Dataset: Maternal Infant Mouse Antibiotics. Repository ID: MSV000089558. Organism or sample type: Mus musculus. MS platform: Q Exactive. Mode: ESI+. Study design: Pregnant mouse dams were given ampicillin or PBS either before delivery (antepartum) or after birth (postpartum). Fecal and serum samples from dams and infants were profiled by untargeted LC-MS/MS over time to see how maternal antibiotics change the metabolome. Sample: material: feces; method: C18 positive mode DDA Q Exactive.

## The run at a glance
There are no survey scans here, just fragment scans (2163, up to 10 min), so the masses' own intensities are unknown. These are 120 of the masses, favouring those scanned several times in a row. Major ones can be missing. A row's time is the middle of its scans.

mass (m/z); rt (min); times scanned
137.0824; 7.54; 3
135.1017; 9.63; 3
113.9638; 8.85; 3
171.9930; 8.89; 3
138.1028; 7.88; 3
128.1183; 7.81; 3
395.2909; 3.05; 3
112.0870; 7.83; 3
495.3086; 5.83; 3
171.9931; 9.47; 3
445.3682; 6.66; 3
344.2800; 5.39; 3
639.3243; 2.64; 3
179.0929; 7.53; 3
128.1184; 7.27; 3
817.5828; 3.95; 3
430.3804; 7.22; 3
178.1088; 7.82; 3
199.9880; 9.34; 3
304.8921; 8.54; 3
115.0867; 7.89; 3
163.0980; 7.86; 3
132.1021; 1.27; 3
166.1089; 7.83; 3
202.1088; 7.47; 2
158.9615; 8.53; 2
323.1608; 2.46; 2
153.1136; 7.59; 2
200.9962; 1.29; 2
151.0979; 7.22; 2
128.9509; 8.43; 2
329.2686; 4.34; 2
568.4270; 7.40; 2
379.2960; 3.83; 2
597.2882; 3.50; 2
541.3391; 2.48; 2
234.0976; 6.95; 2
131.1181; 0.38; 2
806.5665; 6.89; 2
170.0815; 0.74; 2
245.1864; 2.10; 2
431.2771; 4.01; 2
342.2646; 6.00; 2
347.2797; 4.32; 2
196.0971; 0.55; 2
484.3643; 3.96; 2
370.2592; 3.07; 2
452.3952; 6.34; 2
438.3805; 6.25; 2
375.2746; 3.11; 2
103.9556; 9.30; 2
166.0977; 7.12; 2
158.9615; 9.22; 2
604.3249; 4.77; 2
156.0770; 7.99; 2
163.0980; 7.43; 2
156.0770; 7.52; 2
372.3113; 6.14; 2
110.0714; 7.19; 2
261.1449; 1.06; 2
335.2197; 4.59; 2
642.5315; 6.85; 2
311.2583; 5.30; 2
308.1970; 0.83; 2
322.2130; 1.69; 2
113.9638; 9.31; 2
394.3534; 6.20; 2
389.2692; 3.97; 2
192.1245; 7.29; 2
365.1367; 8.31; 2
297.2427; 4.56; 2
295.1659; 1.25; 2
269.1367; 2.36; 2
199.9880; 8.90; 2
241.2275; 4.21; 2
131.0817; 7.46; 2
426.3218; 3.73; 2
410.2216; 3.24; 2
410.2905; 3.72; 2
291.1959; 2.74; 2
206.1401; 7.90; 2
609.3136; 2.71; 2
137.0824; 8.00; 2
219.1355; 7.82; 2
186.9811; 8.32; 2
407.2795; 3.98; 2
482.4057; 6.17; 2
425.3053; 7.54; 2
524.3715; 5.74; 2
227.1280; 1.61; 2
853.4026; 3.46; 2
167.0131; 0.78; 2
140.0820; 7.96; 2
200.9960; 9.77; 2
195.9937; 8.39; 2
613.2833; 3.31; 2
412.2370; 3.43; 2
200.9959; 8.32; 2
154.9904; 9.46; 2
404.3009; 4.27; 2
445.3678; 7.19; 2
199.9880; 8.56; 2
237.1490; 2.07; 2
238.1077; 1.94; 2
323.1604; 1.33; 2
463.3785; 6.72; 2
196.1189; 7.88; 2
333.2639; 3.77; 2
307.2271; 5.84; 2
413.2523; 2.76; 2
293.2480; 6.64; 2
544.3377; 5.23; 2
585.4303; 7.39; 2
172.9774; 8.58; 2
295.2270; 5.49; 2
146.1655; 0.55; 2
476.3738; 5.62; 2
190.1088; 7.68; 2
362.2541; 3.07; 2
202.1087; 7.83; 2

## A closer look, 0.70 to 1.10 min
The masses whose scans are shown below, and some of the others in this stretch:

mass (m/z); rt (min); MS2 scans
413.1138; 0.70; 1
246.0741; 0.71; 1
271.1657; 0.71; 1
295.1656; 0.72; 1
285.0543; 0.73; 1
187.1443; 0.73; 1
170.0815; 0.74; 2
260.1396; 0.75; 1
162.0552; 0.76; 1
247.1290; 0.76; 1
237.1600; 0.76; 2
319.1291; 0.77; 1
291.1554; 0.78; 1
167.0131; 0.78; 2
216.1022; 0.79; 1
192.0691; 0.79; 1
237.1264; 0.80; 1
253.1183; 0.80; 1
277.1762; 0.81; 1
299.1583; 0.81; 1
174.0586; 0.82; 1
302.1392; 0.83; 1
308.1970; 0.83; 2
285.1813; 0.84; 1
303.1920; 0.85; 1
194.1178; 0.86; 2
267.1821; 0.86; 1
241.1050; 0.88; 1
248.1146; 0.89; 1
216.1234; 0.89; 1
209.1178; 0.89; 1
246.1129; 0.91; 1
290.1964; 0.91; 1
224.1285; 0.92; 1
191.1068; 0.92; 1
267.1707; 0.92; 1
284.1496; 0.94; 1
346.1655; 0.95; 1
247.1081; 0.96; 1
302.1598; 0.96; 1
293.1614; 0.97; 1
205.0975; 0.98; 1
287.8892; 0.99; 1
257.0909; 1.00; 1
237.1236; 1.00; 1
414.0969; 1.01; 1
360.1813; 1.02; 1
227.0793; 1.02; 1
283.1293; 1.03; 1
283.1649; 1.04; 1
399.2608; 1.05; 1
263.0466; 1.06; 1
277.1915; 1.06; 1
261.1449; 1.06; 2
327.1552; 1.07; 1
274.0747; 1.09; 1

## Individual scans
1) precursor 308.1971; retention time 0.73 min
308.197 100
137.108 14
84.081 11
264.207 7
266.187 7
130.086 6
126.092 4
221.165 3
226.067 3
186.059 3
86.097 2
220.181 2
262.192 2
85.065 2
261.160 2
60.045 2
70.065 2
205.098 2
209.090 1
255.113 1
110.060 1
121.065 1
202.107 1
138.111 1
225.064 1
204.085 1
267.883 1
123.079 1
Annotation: Likely formula C16H25N3O3 ([M+H]+, ion C16H26N3O3+). Class: Carboxylic acids and derivatives.
Peaks: m/z 308.197 C16H26N3O3+ (precursor) | m/z 266.187 C14H24N3O2+ loss of C2H2O | m/z 264.207 C15H26N3O+ loss of CO2 | m/z 262.192 C15H24N3O+ loss of CH2O2 | m/z 261.160 C15H21N2O2+ loss of CH5NO | m/z 221.165 C13H21N2O+ loss of C3H5NO2 | m/z 220.181 C13H22N3+ loss of C3H4O3 | m/z 205.098 C11H13N2O2+ | m/z 137.108 C8H13N2+ | m/z 130.086 C6H12NO2+ | m/z 126.092 C7H12NO+ | m/z 121.065 C8H9O+ | m/z 110.060 C6H8NO+ | m/z 86.097 C5H12N+ | m/z 85.065 C5H9O+ | m/z 84.081 C5H10N+ | m/z 70.065 C4H8N+ | m/z 60.045 C2H6NO+

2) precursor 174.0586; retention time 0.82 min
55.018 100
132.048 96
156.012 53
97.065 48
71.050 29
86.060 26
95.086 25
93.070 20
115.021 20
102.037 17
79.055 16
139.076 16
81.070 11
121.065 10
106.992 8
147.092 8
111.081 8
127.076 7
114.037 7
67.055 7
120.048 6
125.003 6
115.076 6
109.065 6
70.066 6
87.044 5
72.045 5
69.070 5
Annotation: Best ion formula, uncertain: C7H12NO2S+.
Possible structures (probability): 3-(2-acetamidoethylsulfanyl)propanoic acid, CC(=O)NCCSCCC(=O)O as [M+H-H2O]+: 0.28 | S-(2-acetamidoethyl) prop-2-enethioate, C=CC(=O)SCCNC(C)=O as [M+H]+: 0.10 | CC(=O)NCCSC(=O)C(C)O as [M+H-H2O]+ (in silico): 0.03 | other: 0.59
Peaks: m/z 132.048 C5H10NOS+ loss of C2H2O | m/z 127.076 C7H11O2+ loss of HNS | m/z 120.048 C4H10NOS+ loss of C3H2O | m/z 115.076 C6H11O2+ loss of CHNS | m/z 115.021 C5H7OS+ loss of C2H5NO | m/z 114.037 C5H8NS+ loss of C2H4O2 | m/z 111.081 C7H11O+ loss of HNOS | m/z 109.065 C7H9O+ loss of H3NOS | m/z 102.037 C4H8NS+ loss of C3H4O2 | m/z 97.065 C6H9O+ loss of CH3NOS | m/z 95.086 C7H11+ loss of HNO2S | m/z 93.070 C7H9+ loss of H3NO2S | m/z 87.044 C4H7O2+ loss of C3H5NS | m/z 86.060 C4H8NO+ loss of C3H4OS | m/z 81.070 C6H9+ loss of CH3NO2S | m/z 79.055 C6H7+ loss of CH5NO2S | m/z 72.045 C3H6NO+ | m/z 71.050 C4H7O+ | m/z 70.066 C4H8N+ | m/z 69.070 C5H9+ | m/z 67.055 C5H7+ | m/z 55.018 C3H3O+

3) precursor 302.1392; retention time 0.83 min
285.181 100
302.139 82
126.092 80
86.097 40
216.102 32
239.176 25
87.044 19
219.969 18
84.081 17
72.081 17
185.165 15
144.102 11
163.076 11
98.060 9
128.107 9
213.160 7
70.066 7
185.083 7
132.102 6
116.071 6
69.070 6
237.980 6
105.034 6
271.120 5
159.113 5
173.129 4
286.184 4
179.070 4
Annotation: Fragments with one fitting formula: 159.113 C7H15N2O2+, 144.102 C7H14NO2+, 132.102 C6H14NO2+, 128.107 C7H14NO+, 126.092 C7H12NO+, 116.071 C5H10NO2+, 98.060 C5H8NO+, 87.044 C4H7O2+, 86.097 C5H12N+, 84.081 C5H10N+, 72.081 C4H10N+, 70.066 C4H8N+, 69.070 C5H9+. Possible markers: 86.097 (leucine or isoleucine immonium), 84.081 (lysine or pipecolate immonium).

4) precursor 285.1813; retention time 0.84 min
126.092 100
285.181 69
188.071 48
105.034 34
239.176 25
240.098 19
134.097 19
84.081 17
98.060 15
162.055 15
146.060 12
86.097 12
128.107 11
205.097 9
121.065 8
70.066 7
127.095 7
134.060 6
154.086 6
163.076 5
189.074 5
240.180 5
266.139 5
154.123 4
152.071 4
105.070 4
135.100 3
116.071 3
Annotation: Ion formula C14H25N2O4+; adduct and structure open.
Peaks: m/z 285.181 C14H25N2O4+ (precursor) | m/z 239.176 C13H23N2O2+ loss of CH2O2 | m/z 205.097 C11H13N2O2+ | m/z 154.123 C9H16NO+ | m/z 154.086 C8H12NO2+ | m/z 152.071 C8H10NO2+ | m/z 146.060 C9H8NO+ | m/z 134.097 C9H12N+ | m/z 134.060 C8H8NO+ | m/z 128.107 C7H14NO+ | m/z 126.092 C7H12NO+ | m/z 121.065 C8H9O+ | m/z 105.034 C7H5O+ | m/z 98.060 C5H8NO+ | m/z 86.097 C5H12N+ | m/z 84.081 C5H10N+ | m/z 70.066 C4H8N+

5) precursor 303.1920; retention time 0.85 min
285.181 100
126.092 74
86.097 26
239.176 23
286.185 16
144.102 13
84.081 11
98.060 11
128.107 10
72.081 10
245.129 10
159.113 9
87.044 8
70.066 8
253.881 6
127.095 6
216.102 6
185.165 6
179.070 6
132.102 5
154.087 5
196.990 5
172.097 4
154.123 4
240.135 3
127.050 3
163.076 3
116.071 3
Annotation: Likely formula C14H26N2O5 ([M+H]+, ion C14H27N2O5+). Class: Carboxylic acids and derivatives.
Peaks: m/z 285.181 C14H25N2O4+ loss of H2O | m/z 239.176 C13H23N2O2+ loss of CH2O2 + H2O | m/z 185.165 C10H21N2O+ | m/z 172.097 C8H14NO3+ | m/z 159.113 C7H15N2O2+ | m/z 154.123 C9H16NO+ | m/z 154.087 C8H12NO2+ | m/z 144.102 C7H14NO2+ | m/z 132.102 C6H14NO2+ | m/z 128.107 C7H14NO+ | m/z 126.092 C7H12NO+ | m/z 98.060 C5H8NO+ | m/z 87.044 C4H7O2+ | m/z 86.097 C5H12N+ | m/z 84.081 C5H10N+ | m/z 72.081 C4H10N+ | m/z 70.066 C4H8N+

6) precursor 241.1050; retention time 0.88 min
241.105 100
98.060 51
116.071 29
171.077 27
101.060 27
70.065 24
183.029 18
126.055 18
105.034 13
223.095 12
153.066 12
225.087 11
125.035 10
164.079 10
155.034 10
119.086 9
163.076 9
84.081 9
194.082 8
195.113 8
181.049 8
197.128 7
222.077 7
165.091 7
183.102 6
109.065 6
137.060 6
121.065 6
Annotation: Losses from the precursor: H2O to 223.095. Fragments with one fitting formula: 171.077 C7H11N2O3+, 116.071 C5H10NO2+, 101.060 C5H9O2+, 98.060 C5H8NO+, 84.081 C5H10N+, 70.065 C4H8N+. Possible markers: 84.081 (lysine or pipecolate immonium), 70.065 (proline immonium). Candidate ion formulas, none certain: C8H13N6O3+, score 0.44.

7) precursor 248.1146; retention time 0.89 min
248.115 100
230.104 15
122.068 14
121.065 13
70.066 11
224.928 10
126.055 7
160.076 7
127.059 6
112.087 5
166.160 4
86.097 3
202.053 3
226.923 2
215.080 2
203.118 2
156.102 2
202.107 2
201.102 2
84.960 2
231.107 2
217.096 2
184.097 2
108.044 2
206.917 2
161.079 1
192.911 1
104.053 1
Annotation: Losses from the precursor: H2O to 230.104. Fragments with one fitting formula: 156.102 C8H14NO2+, 126.055 C6H8NO2+, 112.087 C5H10N3+, 86.097 C5H12N+, 70.066 C4H8N+. Possible markers: 86.097 (leucine or isoleucine immonium), 70.066 (proline immonium).

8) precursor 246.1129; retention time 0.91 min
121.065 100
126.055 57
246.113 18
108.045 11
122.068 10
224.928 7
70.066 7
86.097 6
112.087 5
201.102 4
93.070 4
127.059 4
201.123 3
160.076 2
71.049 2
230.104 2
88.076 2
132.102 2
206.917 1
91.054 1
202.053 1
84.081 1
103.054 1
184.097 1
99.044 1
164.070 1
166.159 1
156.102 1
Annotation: Best ion formula, uncertain: C14H16NO3+.
Peaks: m/z 246.113 C14H16NO3+ (precursor) | m/z 126.055 C6H8NO2+ | m/z 121.065 C8H9O+ | m/z 108.045 C6H6NO+ | m/z 93.070 C7H9+ | m/z 70.066 C4H8N+

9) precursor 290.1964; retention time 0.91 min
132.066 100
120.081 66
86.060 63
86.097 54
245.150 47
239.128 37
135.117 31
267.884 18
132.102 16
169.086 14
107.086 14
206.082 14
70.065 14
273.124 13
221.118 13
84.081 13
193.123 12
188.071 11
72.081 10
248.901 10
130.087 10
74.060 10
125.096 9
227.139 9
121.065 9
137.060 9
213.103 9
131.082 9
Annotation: Fragments with one fitting formula: 132.102 C6H14NO2+, 132.066 C5H10NO3+, 130.087 C6H12NO2+, 125.096 C8H13O+, 86.097 C5H12N+, 86.060 C4H8NO+, 84.081 C5H10N+, 74.060 C3H8NO+, 72.081 C4H10N+, 70.065 C4H8N+. Possible markers: 86.097 (leucine or isoleucine immonium). Candidate ion formulas, none certain: C14H28NO5+, score 0.26.

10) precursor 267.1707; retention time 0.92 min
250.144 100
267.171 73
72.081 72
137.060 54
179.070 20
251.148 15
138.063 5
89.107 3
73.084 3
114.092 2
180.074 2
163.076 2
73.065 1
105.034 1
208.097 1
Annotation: Likely COc1cc(CCC(=O)NCCCCN)ccc1O (C14H22N2O3, [M+H]+). Class: Phenols.
Possible structures for C14H22N2O3 [M+H]+ (probability): COc1cc(CCC(=O)NCCCCN)ccc1O: 0.76 | other: 0.24
Peaks: m/z 267.171 C14H23N2O3+ (precursor) | m/z 250.144 C14H20NO3+ loss of NH3 | m/z 179.070 C10H11O3+ from *C(=O)CCc1ccc(O)c(OC)c1 | m/z 137.060 C8H9O2+ from *Cc1ccc(O)c(OC)c1 | m/z 72.081 C4H10N+ from *CCCCN

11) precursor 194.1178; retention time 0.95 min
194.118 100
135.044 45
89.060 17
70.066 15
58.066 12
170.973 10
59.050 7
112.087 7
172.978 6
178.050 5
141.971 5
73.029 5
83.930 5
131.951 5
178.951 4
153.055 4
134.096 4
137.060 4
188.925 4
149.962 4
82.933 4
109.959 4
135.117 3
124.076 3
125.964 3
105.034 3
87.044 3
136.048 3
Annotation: Likely formula C11H15NO2 ([M+H]+, ion C11H16NO2+).
Peaks: m/z 194.118 C11H16NO2+ (precursor) | m/z 137.060 C8H9O2+ loss of C3H7N | m/z 135.117 C10H15+ loss of CHNO2 | m/z 135.044 C8H7O2+ loss of C3H9N | m/z 134.096 C9H12N+ loss of C2H4O2 | m/z 124.076 C7H10NO+ loss of C4H6O | m/z 105.034 C7H5O+ loss of C4H11NO | m/z 87.044 C4H7O2+ | m/z 73.029 C3H5O2+ | m/z 70.066 C4H8N+ | m/z 59.050 C3H7O+ | m/z 58.066 C3H8N+

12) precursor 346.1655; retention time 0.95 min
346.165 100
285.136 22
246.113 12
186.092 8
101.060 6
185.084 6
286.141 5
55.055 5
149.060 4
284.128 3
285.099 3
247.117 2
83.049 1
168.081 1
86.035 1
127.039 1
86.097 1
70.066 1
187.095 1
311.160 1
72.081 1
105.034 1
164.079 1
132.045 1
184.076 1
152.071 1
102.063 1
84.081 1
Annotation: Best ion formula, uncertain: C19H24NO5+. A better scan would help confirm this.
Peaks: m/z 346.165 C19H24NO5+ (precursor) | m/z 285.136 C17H19NO3+• | m/z 284.128 C17H18NO3+ loss of C2H6O2 | m/z 246.113 C14H16NO3+ | m/z 186.092 C12H12NO+ | m/z 185.084 C12H11NO+• | m/z 168.081 C12H10N+ | m/z 149.060 C9H9O2+ | m/z 127.039 C6H7O3+ | m/z 101.060 C5H9O2+ | m/z 86.097 C5H12N+ | m/z 83.049 C5H7O+ | m/z 70.066 C4H8N+ | m/z 55.055 C4H7+

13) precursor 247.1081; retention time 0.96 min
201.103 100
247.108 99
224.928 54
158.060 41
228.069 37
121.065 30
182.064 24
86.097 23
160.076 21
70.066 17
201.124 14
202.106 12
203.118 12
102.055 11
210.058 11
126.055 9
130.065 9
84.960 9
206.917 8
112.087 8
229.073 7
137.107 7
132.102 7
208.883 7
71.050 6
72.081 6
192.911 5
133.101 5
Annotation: Likely formula C13H14N2O3 ([M+H]+, ion C13H15N2O3+).
Peaks: m/z 247.108 C13H15N2O3+ (precursor) | m/z 203.118 C12H15N2O+ loss of CO2 | m/z 201.103 C12H13N2O+ loss of CH2O2 | m/z 160.076 C10H10NO+ loss of C3H5NO2 | m/z 158.060 C10H8NO+ loss of C3H7NO2 | m/z 133.101 C10H13+ | m/z 130.065 C9H8N+ | m/z 126.055 C6H8NO2+ | m/z 121.065 C8H9O+ | m/z 102.055 C4H8NO2+ | m/z 72.081 C4H10N+ | m/z 71.050 C4H7O+ | m/z 70.066 C4H8N+

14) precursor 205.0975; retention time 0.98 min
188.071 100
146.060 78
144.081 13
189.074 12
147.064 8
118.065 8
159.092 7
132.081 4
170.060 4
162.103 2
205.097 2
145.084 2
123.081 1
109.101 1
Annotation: Putatively Tryptophan (C11H12N2O2, [M+H]+): NC(Cc1c[nH]c2ccccc12)C(=O)O Ambiguous: O=C(O)CNCc1c[nH]c2ccccc12 fits too. (Organoheterocyclic compounds / Indoles and derivatives).
Peaks: m/z 205.097 C11H13N2O2+ (precursor) | m/z 188.071 C11H10NO2+ loss of NH3 | m/z 170.060 C11H8NO+ loss of H2O + NH3 | m/z 159.092 C10H11N2+ loss of CH2O2 | m/z 146.060 C9H8NO+ loss of C2H5NO | m/z 144.081 C10H10N+ loss of CH3NO2 | m/z 132.081 C9H10N+ loss of C2H3NO2 | m/z 118.065 C8H8N+ loss of C3H5NO2

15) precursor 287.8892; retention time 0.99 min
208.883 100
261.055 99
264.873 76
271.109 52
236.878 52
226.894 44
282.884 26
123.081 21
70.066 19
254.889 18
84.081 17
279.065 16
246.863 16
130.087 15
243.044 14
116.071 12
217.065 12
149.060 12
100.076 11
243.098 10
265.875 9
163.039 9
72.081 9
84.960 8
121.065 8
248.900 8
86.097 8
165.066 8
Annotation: Reads as inorganic or metal-containing ion. A better scan would help confirm this.

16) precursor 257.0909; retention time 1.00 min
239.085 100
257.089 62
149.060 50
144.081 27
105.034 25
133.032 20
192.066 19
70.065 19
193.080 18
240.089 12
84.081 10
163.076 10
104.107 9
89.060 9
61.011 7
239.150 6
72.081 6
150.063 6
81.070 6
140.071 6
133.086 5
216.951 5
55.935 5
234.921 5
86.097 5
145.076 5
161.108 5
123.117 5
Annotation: Best ion formula, uncertain: C12H14N2NaO3+. Another ion of the same compound would help confirm this.
Peaks: m/z 257.089 C12H14N2NaO3+ (precursor) | m/z 192.066 C10H10NO3+ loss of C2H4NNa | m/z 163.076 C10H11O2+ loss of C2H3N2NaO | m/z 161.108 C10H13N2+ loss of C2HNaO3 | m/z 149.060 C9H9O2+ | m/z 145.076 C9H9N2+ | m/z 144.081 C10H10N+ | m/z 140.071 C7H10NO2+ | m/z 105.034 C7H5O+ | m/z 84.081 C5H10N+ | m/z 81.070 C6H9+ | m/z 72.081 C4H10N+ | m/z 70.065 C4H8N+

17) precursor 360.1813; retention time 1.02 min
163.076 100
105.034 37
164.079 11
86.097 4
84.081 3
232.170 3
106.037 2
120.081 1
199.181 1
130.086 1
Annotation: Tentatively Di(propylene glycol) dibenzoate, CC(COCC(C)OC(=O)c1ccccc1)OC(=O)c1ccccc1 (C20H22O5, [M+NH4]+). Class: Benzene and substituted derivatives.
Possible structures for C20H22O5 [M+NH4]+ (probability): Di(propylene glycol) dibenzoate, CC(COCC(C)OC(=O)c1ccccc1)OC(=O)c1ccccc1: 0.63 | 2-(2-benzoyloxypropoxy)propyl benzoate, CC(COC(=O)c1ccccc1)OCC(C)OC(=O)c1ccccc1: 0.14 | 2-(1-benzoyloxypropan-2-yloxy)propyl benzoate, CC(COC(=O)c1ccccc1)OC(C)COC(=O)c1ccccc1: 0.06 | 3-(3-benzoyloxypropoxy)propyl benzoate, O=C(OCCCOCCCOC(=O)c1ccccc1)c1ccccc1: 0.04 | other: 0.13
Peaks: m/z 163.076 C10H11O2+ | m/z 105.034 C7H5O+

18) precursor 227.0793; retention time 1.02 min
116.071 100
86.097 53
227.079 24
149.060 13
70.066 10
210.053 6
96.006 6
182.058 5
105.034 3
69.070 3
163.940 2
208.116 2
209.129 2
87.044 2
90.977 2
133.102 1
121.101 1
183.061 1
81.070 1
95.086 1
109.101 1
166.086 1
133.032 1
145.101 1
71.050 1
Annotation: Elutes with scan 14, and together they fit one molecule, C11H12N2O2, as [M+H]+ there and [M+Na]+ here. Tentatively Tryptophan, NC(Cc1c[nH]c2ccccc12)C(=O)O (C11H12N2O2, [M+Na]+).
Possible structures for C11H12N2O2 [M+Na]+ (probability): Tryptophan, NC(Cc1c[nH]c2ccccc12)C(=O)O: 0.57 | other: 0.43
Peaks: m/z 227.079 C11H12N2NaO2+ (precursor) | m/z 210.053 C11H9NNaO2+ loss of NH3 | m/z 182.058 C10H9NNaO+ loss of CH3NO | m/z 149.060 C9H9O2+ loss of C2H3N2Na | m/z 116.071 C5H10NO2+ | m/z 96.006 C2H3NNaO2+ | m/z 70.066 C4H8N+

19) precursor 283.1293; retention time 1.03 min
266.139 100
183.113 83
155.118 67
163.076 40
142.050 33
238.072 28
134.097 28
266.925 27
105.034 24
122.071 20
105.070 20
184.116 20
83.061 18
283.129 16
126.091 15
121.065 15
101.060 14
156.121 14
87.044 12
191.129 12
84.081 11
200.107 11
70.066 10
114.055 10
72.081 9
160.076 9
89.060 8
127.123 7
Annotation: Best ion formula, uncertain: C13H19N2O5+. Another ion of the same compound would help confirm this.
Peaks: m/z 283.129 C13H19N2O5+ (precursor) | m/z 238.072 C11H12NO5+ loss of C2H7N | m/z 183.113 C9H15N2O2+ | m/z 163.076 C10H11O2+ | m/z 160.076 C10H10NO+ | m/z 155.118 C8H15N2O+ | m/z 142.050 C6H8NO3+ | m/z 134.097 C9H12N+ | m/z 127.123 C7H15N2+ | m/z 126.091 C7H12NO+ | m/z 121.065 C8H9O+ | m/z 114.055 C5H8NO2+ | m/z 105.070 C8H9+ | m/z 105.034 C7H5O+ | m/z 101.060 C5H9O2+ | m/z 89.060 C4H9O2+ | m/z 87.044 C4H7O2+ | m/z 84.081 C5H10N+ | m/z 83.061 C4H7N2+ | m/z 72.081 C4H10N+ | m/z 70.066 C4H8N+

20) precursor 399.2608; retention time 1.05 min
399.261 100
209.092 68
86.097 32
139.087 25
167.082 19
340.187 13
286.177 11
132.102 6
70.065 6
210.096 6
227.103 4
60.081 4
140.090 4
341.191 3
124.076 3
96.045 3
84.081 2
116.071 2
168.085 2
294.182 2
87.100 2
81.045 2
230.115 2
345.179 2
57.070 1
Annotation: Losses from the precursor: C3H9N to 340.187. Fragments with one fitting formula: 167.082 C8H11N2O2+, 139.087 C7H11N2O+, 132.102 C6H14NO2+, 86.097 C5H12N+, 70.065 C4H8N+, 60.081 C3H10N+. Possible markers: 86.097 (leucine or isoleucine immonium). Candidate ion formulas, none certain: C19H35N4O5+, score 0.45.

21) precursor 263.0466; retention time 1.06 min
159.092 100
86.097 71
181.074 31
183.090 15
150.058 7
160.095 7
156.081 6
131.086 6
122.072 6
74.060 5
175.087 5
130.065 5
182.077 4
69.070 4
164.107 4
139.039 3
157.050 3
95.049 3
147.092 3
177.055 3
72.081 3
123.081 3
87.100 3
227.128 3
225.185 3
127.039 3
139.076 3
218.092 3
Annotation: Likely formula C10H12N2O3S ([M+Na]+, ion C10H12N2NaO3S+).
Peaks: m/z 183.090 C10H12N2Na+ loss of SO3 | m/z 181.074 C10H10N2Na+ loss of H2O3S | m/z 175.087 C10H11N2O+ loss of HNaO2S | m/z 159.092 C10H11N2+ | m/z 131.086 C10H11+ | m/z 130.065 C9H8N+ | m/z 74.060 C3H8NO+

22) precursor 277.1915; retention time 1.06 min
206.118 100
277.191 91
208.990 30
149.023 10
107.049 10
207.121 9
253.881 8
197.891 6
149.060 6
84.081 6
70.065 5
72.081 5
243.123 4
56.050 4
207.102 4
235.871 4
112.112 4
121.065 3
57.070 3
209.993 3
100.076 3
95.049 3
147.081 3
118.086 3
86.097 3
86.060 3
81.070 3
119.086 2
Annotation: Likely formula C16H24N2O2 ([M+H]+, ion C16H25N2O2+). A better scan would help confirm this.
Possible structures for C16H24N2O2 [M+H]+ (probability): O=C(CCc1ccc(O)cc1)NCCCN1CCCC1 (in silico): 0.19 | other: 0.81
Peaks: m/z 277.191 C16H25N2O2+ (precursor) | m/z 206.118 C12H16NO2+ loss of C4H9N | m/z 149.060 C9H9O2+ | m/z 107.049 C7H7O+ | m/z 84.081 C5H10N+ | m/z 72.081 C4H10N+ | m/z 70.065 C4H8N+

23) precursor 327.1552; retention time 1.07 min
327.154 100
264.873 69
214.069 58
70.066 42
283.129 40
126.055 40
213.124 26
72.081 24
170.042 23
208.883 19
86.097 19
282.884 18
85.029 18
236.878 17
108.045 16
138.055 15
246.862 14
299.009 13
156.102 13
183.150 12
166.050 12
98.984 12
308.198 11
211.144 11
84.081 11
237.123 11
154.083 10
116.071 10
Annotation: Fragments with one fitting formula: 156.102 C8H14NO2+, 138.055 C7H8NO2+, 126.055 C6H8NO2+, 116.071 C5H10NO2+, 108.045 C6H6NO+, 86.097 C5H12N+, 85.029 C4H5O2+, 84.081 C5H10N+, 72.081 C4H10N+, 70.066 C4H8N+. Possible markers: 86.097 (leucine or isoleucine immonium), 84.081 (lysine or pipecolate immonium), 70.066 (proline immonium).

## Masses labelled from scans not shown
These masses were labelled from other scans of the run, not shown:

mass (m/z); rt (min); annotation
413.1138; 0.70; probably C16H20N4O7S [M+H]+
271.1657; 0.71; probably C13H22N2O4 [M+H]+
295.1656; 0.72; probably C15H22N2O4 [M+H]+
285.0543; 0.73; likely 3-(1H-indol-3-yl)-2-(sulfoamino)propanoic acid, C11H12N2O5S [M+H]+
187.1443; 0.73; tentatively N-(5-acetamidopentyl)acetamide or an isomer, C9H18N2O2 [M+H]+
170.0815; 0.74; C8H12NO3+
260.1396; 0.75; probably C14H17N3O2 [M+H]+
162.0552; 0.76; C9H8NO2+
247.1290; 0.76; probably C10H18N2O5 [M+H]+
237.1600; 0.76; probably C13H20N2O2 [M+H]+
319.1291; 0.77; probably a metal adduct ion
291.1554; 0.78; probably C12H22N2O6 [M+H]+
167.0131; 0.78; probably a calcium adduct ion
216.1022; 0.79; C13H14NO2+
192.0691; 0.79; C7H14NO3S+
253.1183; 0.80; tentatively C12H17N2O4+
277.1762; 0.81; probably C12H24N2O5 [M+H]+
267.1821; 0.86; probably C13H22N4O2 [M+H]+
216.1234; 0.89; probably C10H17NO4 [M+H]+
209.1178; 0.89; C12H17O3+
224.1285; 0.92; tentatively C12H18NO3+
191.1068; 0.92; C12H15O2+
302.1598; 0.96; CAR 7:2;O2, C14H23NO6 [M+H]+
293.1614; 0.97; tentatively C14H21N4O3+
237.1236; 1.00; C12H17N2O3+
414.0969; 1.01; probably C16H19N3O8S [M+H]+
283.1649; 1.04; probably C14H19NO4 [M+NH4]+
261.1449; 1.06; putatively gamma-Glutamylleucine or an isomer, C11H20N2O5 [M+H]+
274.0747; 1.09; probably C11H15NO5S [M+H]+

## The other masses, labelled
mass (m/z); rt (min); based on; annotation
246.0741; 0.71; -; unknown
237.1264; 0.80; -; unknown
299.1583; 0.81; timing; probably [M+Na]+ of the molecule that gives 277.1762 (C12H24N2O5)
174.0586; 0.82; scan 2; tentatively C7H12NO2S+
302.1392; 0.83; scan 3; unknown
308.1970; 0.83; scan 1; probably C16H25N3O3 [M+H]+
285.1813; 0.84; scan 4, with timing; probably [M+H-H2O]+ of the molecule that gives 303.1920 (C14H26N2O5)
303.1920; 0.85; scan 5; probably C14H26N2O5 [M+H]+
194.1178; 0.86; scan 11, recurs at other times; probably C11H15NO2 [M+H]+ (perhaps background, or a peak's tail)
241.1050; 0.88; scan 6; unknown
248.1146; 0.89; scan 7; unknown
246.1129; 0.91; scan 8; tentatively C14H16NO3+
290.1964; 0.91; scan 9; unknown
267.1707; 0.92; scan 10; likely COc1cc(CCC(=O)NCCCCN)ccc1O, C14H22N2O3 [M+H]+
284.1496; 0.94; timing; probably [M+H-H2O]+ of the molecule that gives 302.1598 (CAR 7:2;O2)
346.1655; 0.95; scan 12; tentatively C19H24NO5+
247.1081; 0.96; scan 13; probably C13H14N2O3 [M+H]+
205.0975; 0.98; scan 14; putatively Tryptophan or an isomer, C11H12N2O2 [M+H]+
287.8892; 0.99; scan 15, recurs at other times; probably an inorganic or metal-containing ion (perhaps background, or a peak's tail)
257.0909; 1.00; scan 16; tentatively C12H14N2NaO3+
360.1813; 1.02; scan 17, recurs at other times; tentatively Di(propylene glycol) dibenzoate, C20H22O5 [M+NH4]+, usually a lab contaminant (perhaps background, or a peak's tail)
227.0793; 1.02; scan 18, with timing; probably [M+Na]+ of the molecule that gives 205.0975 (putatively Tryptophan or an isomer)
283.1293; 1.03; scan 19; tentatively C13H19N2O5+
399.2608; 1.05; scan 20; unknown
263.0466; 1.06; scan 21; probably C10H12N2O3S [M+Na]+
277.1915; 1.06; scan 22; probably C16H24N2O2 [M+H]+
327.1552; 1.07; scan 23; unknown

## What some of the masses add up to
- At 0.81 min, 2 masses probably come from one molecule, C12H24N2O5: 277.1762 [M+H]+ and 299.1583 [M+Na]+.
- At 0.85 min, 2 masses probably come from one molecule, C14H26N2O5: 303.1920 [M+H]+ and 285.1813 [M+H-H2O]+.
- At 0.96 min, 2 masses probably come from one molecule, CAR 7:2;O2 (C14H23NO6): 302.1598 [M+H]+ and 284.1496 [M+H-H2O]+.
- At 0.98 min, 2 masses probably come from one molecule, putatively Tryptophan or an isomer (C11H12N2O2): 205.0975 [M+H]+ and 227.0793 [M+Na]+.